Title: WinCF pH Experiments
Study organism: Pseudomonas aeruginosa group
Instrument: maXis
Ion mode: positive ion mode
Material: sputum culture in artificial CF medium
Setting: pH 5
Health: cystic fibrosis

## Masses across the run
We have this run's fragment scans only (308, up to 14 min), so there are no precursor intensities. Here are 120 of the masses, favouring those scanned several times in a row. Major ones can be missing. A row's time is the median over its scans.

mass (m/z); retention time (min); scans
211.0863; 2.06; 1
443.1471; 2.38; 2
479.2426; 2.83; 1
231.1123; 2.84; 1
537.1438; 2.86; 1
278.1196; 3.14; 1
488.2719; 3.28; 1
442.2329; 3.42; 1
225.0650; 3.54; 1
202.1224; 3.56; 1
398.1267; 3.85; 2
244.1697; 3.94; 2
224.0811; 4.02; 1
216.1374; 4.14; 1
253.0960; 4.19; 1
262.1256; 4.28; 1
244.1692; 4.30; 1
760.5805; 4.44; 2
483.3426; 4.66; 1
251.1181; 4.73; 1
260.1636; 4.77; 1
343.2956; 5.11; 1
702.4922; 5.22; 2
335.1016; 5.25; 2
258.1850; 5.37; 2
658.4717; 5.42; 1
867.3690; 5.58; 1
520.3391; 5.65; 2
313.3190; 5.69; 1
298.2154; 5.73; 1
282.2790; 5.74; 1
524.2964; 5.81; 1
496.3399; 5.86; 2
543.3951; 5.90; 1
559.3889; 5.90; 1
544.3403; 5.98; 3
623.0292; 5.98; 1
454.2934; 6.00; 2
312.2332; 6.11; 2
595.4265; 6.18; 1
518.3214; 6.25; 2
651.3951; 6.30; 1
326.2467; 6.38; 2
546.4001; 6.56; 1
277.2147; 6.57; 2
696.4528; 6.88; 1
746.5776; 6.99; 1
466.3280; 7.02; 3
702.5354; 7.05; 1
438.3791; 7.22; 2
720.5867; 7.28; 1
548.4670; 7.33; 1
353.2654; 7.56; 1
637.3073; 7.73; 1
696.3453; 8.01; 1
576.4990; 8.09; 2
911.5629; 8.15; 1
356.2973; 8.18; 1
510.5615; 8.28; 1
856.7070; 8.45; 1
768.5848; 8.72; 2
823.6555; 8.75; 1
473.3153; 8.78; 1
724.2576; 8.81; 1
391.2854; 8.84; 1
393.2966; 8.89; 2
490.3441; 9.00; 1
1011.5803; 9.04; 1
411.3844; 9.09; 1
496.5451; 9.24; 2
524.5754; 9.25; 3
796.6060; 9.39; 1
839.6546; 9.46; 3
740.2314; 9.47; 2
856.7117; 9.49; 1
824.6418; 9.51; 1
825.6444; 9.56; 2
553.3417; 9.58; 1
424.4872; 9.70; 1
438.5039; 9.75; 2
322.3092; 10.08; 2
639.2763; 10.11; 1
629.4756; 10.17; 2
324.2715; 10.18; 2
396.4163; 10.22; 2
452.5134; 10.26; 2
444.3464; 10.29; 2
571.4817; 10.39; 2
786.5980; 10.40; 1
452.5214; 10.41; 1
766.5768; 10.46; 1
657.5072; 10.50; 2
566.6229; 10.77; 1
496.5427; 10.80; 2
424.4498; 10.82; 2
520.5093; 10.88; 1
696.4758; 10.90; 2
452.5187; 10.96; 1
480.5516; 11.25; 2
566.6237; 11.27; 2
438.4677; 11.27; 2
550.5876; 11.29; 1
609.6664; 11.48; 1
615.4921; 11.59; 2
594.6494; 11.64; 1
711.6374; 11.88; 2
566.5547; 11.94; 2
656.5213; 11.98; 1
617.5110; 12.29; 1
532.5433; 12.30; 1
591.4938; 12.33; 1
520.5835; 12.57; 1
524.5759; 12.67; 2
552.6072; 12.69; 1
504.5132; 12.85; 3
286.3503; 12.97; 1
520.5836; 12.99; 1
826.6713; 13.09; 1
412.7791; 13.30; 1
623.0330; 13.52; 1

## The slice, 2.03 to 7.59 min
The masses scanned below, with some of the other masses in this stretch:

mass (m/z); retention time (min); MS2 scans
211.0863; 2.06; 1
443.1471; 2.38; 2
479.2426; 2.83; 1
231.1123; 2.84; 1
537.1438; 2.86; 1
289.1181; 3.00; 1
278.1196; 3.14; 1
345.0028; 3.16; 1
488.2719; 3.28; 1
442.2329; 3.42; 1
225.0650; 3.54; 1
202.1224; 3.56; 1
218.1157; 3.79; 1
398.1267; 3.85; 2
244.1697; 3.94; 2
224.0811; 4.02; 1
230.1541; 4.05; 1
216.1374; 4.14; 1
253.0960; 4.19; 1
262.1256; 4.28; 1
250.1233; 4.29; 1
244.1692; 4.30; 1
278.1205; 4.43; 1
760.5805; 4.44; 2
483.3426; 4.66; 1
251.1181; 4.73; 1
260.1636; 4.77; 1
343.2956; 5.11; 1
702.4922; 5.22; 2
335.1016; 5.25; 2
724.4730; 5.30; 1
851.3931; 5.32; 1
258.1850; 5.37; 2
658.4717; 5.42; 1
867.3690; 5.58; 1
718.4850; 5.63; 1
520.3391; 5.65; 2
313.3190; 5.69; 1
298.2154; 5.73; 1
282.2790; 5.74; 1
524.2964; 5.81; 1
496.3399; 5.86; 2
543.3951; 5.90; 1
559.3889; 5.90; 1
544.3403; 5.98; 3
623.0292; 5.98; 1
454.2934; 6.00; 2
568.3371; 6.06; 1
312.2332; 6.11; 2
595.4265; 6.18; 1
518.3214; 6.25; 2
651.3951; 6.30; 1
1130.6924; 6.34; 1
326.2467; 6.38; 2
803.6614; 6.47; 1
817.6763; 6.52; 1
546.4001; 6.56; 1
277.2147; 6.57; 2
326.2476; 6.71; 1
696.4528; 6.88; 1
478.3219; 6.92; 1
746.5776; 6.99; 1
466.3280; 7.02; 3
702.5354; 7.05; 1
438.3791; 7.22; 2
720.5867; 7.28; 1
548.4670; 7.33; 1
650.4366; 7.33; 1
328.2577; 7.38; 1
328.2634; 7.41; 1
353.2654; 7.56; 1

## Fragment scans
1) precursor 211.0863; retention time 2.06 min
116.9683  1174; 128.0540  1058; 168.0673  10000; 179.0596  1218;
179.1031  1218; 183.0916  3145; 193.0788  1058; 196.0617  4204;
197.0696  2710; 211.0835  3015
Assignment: Assigned product ions: 197.0696 C12H9N2O+, 183.0916 C12H11N2+, 179.0596 C12H7N2+. C13H11N2O+; most likely C13H10N2O as [M+H]+. No structure assigned. Estimated probability 0.96.
Candidates, with the chance of each: 35% Pyocyanin, C[n+]1c2ccccc2nc2c([O-])cccc21 as [M+H]+; 12% 1-Methoxyphenazine, COc1cccc2nc3ccccc3nc12 as [M+H]+; 11% C[n+]1c2ccccc2nc2cc(O)ccc21 as [M]+; 42% something else

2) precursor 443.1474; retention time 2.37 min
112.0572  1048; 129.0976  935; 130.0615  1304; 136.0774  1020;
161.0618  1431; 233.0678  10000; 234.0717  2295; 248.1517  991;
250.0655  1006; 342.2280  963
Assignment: [2M+Na]+ of C13H10N2O; best candidate, uncertain: Pyocyanin, C[n+]1c2ccccc2nc2c([O-])cccc21. This ion alone may not settle the call. Estimated probability 0.63.

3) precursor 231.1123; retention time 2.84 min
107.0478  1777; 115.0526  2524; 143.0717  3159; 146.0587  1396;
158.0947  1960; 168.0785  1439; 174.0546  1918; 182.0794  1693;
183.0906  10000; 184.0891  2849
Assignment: C13H15N2O2+; most likely C13H14N2O2 as [M+H]+. No structure assigned. Estimated probability 0.82.
Candidates for C13H14N2O2 [M+H]+, with the chance of each: 37% Tetrahydroharman-3-carboxylic acid, CC1NC(C(=O)O)Cc2c1[nH]c1ccccc21; 3% OCC(O)C1=NC=CC2c3ccccc3NC12 (in silico); 60% something else

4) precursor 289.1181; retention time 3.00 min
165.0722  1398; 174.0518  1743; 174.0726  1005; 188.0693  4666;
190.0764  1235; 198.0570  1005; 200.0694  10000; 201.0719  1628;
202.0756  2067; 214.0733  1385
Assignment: Fragment formulas: 200.0694 C12H10NO2+, 188.0693 C11H10NO2+. C15H17N2O4+; most likely C15H16N2O4 as [M+H]+. No structure assigned. Estimated probability 0.93.

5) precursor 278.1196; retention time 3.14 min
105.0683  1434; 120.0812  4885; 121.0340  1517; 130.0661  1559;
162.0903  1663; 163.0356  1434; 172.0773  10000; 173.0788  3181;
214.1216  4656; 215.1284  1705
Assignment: Fragments with one fitting formula: 120.0812 C8H10N+. Possible markers: 120.0812 (phenylalanine immonium).

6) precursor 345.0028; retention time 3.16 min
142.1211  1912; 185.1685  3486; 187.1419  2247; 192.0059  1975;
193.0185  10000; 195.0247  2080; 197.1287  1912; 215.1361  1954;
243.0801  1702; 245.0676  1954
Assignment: No annotation.

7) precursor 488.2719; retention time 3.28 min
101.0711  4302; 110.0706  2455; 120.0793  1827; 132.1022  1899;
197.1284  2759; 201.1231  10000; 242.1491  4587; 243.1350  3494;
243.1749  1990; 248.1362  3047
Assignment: Fragments with one fitting formula: 132.1022 C6H14NO2+, 110.0706 C5H8N3+, 101.0711 C4H9N2O+. Possible markers: 110.0706 (histidine immonium).

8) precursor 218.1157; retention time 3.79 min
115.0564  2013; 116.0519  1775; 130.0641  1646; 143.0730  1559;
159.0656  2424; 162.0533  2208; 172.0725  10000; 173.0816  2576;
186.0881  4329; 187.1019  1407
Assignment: Losses from the precursor: C2H6O to 172.0725, C4H8 to 162.0533.

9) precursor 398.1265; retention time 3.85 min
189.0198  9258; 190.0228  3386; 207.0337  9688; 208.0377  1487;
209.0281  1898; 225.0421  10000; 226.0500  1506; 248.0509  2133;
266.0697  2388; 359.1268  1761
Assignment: Unknown.

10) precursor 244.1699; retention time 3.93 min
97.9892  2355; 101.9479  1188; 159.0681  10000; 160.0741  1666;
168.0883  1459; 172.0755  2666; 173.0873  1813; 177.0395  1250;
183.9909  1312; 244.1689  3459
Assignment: C16H22NO+; most likely C16H21NO as [M+H]+. No structure assigned.

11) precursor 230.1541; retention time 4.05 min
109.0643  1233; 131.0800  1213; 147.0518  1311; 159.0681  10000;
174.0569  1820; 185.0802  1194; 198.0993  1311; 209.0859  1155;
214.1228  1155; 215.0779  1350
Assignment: Peaks explained: 214.1228 C14H16NO+, 109.0643 C7H9O+. C15H20NO+; most likely C15H19NO as [M+H]+. No structure assigned.

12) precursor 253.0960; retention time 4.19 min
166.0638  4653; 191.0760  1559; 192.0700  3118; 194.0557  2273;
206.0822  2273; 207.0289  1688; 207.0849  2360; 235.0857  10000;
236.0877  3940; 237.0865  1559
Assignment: Losses from the precursor: H2O to 235.0857.

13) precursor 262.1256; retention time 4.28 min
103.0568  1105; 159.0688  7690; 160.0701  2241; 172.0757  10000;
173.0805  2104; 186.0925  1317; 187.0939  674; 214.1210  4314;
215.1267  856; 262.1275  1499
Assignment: Losses from the precursor: CH4S to 214.1210. Fragments: 214.1210 C14H16NO+, 172.0757 C11H10NO+, 103.0568 C5H11S+. Best ion formula, uncertain: C15H20NOS+. Estimated probability 0.59. Class: Quinolines and derivatives.

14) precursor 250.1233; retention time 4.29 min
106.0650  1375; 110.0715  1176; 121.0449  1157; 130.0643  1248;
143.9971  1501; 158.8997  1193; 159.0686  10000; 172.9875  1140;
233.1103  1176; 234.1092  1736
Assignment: Tentative formulas, best first: C17H16NO+, score 0.90. The first would be C17H15NO as [M+H]+. Under C17H16NO+: fragments: 130.0643 C9H8N+, 106.0650 C7H8N+.

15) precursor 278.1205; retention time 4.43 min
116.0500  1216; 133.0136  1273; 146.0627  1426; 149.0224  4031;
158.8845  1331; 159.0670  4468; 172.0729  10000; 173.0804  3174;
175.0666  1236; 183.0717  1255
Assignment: Fragments with one fitting formula: 116.0500 C8H6N+.

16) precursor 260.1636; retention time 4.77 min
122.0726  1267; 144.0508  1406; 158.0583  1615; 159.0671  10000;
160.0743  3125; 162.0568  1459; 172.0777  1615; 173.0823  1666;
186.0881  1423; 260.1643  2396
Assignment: C16H22NO2+; most likely C16H21NO2 as [M+H]+. No structure assigned.

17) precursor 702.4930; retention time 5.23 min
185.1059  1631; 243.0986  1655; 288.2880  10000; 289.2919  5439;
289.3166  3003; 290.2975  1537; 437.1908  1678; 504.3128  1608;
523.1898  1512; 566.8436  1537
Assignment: Best ion formula, uncertain: C41H68NO8+. This scan alone may not settle the call.

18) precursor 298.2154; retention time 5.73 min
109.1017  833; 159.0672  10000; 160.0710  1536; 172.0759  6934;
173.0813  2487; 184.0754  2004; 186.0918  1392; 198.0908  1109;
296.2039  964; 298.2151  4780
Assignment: Fragments with one fitting formula: 109.1017 C8H13+. Tentative formulas, best first: C20H28NO+, score 0.75. The first would be C20H27NO as [M+H]+.

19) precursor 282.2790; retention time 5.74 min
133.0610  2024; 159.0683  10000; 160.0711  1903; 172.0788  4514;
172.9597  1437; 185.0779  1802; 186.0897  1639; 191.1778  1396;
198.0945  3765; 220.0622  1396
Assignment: Best ion formula, uncertain: C18H36NO+. Some main peaks are unassigned, so the spectrum may be mixed.

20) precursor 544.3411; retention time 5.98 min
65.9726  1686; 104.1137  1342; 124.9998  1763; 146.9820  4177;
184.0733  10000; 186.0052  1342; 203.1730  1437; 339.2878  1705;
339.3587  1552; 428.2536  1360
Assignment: Assigned product ions: 184.0733 C5H15NO4P+, 124.9998 C2H6O4P+. Composition C28H51NO7P+; not identified further.

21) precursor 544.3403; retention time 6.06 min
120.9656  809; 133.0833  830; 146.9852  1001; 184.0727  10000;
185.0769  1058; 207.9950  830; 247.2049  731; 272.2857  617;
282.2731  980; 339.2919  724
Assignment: Assigned ions: 247.2049 C17H27O+, 184.0727 C5H15NO4P+. A weak lead: LPC 20:4, C28H50NO7P, [M+H]+. Estimated probability 0.58.

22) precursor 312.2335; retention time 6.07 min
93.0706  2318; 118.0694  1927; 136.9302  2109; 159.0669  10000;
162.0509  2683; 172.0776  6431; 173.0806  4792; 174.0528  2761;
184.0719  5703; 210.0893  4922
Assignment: Fragments with one fitting formula: 93.0706 C7H9+.

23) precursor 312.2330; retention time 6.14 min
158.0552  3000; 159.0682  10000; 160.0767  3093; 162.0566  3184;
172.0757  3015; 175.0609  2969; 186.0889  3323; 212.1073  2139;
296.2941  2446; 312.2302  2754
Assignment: Best ion formula, uncertain: C21H30NO+. Some main peaks are unassigned, so the spectrum may be mixed.

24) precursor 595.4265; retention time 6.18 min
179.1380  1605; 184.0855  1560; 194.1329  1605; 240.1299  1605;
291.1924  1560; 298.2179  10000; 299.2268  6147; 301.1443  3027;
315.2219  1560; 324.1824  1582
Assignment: Best ion formula, uncertain: C40H55N2O2+. This ion alone may not settle the call. Some main peaks are unassigned, so the spectrum may be mixed.

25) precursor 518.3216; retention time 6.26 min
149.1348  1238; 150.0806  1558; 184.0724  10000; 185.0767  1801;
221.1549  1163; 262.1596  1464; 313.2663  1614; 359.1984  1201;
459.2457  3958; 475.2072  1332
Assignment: Losses from the precursor: C3H9N to 459.2457. Best ion formula, uncertain: C24H50NNaO7P+. Estimated probability 0.57. Class: Glycerophospholipids.

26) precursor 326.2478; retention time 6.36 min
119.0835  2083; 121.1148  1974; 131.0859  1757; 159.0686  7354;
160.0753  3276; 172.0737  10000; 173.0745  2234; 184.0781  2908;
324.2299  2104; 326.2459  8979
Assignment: Fragments: 160.0753 C10H10NO+, 131.0859 C10H11+. Best ion formula, uncertain: C22H32NO+. Some main peaks are unassigned, so the spectrum may be mixed.

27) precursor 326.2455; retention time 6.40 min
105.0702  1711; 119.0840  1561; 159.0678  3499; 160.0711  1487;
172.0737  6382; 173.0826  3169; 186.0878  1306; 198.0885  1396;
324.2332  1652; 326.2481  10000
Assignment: Best ion formula, uncertain: C22H32NO+. This scan alone may not settle the call.

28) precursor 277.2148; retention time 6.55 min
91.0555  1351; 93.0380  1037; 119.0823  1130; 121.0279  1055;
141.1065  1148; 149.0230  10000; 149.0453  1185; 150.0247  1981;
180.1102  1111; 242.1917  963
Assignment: Best ion formula, uncertain: C18H29O2+. This scan alone may not settle the call. Some main peaks are unassigned, so the spectrum may be mixed.

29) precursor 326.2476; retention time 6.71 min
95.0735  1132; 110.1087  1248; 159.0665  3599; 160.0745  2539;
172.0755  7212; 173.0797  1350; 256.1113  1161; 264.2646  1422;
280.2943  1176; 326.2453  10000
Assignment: Assigned ions: 172.0755 C11H10NO+, 160.0745 C10H10NO+. Composition C22H32NO+; not identified further.

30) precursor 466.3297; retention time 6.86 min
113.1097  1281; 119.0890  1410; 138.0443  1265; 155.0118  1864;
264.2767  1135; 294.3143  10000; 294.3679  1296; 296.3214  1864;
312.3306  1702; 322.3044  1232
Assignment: A weak lead: LPE O-18:1, C23H48NO6P, [M+H]+.

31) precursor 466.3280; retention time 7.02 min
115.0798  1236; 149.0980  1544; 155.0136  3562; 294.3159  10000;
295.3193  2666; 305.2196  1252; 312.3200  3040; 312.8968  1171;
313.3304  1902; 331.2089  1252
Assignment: Best ion formula, uncertain: C23H49NO6P+.

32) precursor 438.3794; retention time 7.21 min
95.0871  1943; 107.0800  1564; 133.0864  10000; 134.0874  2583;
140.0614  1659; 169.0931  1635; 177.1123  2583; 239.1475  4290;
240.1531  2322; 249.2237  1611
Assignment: Best ion formula, uncertain: C23H52NO6+. Some main peaks are unassigned, so the spectrum may be mixed.

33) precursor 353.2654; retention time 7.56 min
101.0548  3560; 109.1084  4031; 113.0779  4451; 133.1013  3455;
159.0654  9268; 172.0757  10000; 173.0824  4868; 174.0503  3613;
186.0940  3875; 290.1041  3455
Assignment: Fragments with one fitting formula: 133.1013 C10H13+.

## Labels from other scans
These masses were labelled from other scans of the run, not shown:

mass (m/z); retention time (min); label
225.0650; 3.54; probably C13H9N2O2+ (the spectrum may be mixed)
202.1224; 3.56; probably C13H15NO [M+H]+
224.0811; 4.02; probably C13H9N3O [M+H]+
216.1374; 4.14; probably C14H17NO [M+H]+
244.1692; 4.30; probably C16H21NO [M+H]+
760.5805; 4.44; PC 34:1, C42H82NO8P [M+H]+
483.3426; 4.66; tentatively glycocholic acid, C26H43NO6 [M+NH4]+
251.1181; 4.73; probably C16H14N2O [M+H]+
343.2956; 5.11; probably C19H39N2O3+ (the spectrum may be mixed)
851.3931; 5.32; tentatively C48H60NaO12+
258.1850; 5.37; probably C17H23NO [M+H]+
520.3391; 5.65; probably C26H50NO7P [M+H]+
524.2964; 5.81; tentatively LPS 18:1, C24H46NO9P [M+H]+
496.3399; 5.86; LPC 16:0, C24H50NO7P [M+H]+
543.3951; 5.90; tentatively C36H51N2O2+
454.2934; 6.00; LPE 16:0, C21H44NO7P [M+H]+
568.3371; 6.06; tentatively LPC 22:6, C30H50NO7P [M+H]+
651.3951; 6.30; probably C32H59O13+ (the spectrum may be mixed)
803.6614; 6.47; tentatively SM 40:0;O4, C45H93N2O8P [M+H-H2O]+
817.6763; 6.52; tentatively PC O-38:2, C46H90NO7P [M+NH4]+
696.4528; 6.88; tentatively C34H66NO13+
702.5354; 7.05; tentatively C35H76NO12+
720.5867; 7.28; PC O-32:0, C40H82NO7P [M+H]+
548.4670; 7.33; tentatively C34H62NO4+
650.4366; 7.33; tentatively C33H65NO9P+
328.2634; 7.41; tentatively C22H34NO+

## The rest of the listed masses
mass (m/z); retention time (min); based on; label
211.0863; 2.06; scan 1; probably C13H10N2O [M+H]+
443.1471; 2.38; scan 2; tentatively Pyocyanin, C13H10N2O [2M+Na]+
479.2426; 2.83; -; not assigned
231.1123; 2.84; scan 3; probably C13H14N2O2 [M+H]+
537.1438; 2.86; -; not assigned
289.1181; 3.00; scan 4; probably C15H16N2O4 [M+H]+
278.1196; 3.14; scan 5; not assigned
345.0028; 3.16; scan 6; not assigned
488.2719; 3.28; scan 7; not assigned
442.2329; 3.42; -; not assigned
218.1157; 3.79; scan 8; not assigned
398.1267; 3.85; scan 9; not assigned
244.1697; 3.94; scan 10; probably C16H21NO [M+H]+
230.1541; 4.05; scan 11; probably C15H19NO [M+H]+
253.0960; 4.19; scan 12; not assigned
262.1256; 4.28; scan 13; tentatively C15H20NOS+
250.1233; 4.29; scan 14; not assigned
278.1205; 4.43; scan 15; not assigned
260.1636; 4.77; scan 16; probably C16H21NO2 [M+H]+
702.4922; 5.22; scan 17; tentatively C41H68NO8+
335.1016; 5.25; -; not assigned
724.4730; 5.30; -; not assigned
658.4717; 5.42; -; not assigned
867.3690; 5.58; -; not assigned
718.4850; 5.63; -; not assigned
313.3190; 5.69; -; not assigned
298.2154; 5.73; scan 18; not assigned
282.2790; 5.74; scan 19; tentatively C18H36NO+ (the spectrum may be mixed)
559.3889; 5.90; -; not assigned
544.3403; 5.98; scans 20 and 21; tentatively LPC 20:4, C28H50NO7P [M+H]+
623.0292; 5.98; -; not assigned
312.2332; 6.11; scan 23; tentatively C21H30NO+ (the spectrum may be mixed)
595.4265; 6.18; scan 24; tentatively C40H55N2O2+ (the spectrum may be mixed)
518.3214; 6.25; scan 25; tentatively C24H50NNaO7P+
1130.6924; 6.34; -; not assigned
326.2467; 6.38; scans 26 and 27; tentatively C22H32NO+ (the spectrum may be mixed)
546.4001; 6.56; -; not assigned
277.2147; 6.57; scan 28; tentatively C18H29O2+ (the spectrum may be mixed)
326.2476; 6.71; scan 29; probably C22H32NO+
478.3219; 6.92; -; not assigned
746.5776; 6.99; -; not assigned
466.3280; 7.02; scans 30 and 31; tentatively LPE O-18:1, C23H48NO6P [M+H]+
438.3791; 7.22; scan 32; tentatively C23H52NO6+ (the spectrum may be mixed)
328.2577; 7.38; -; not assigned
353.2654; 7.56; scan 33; not assigned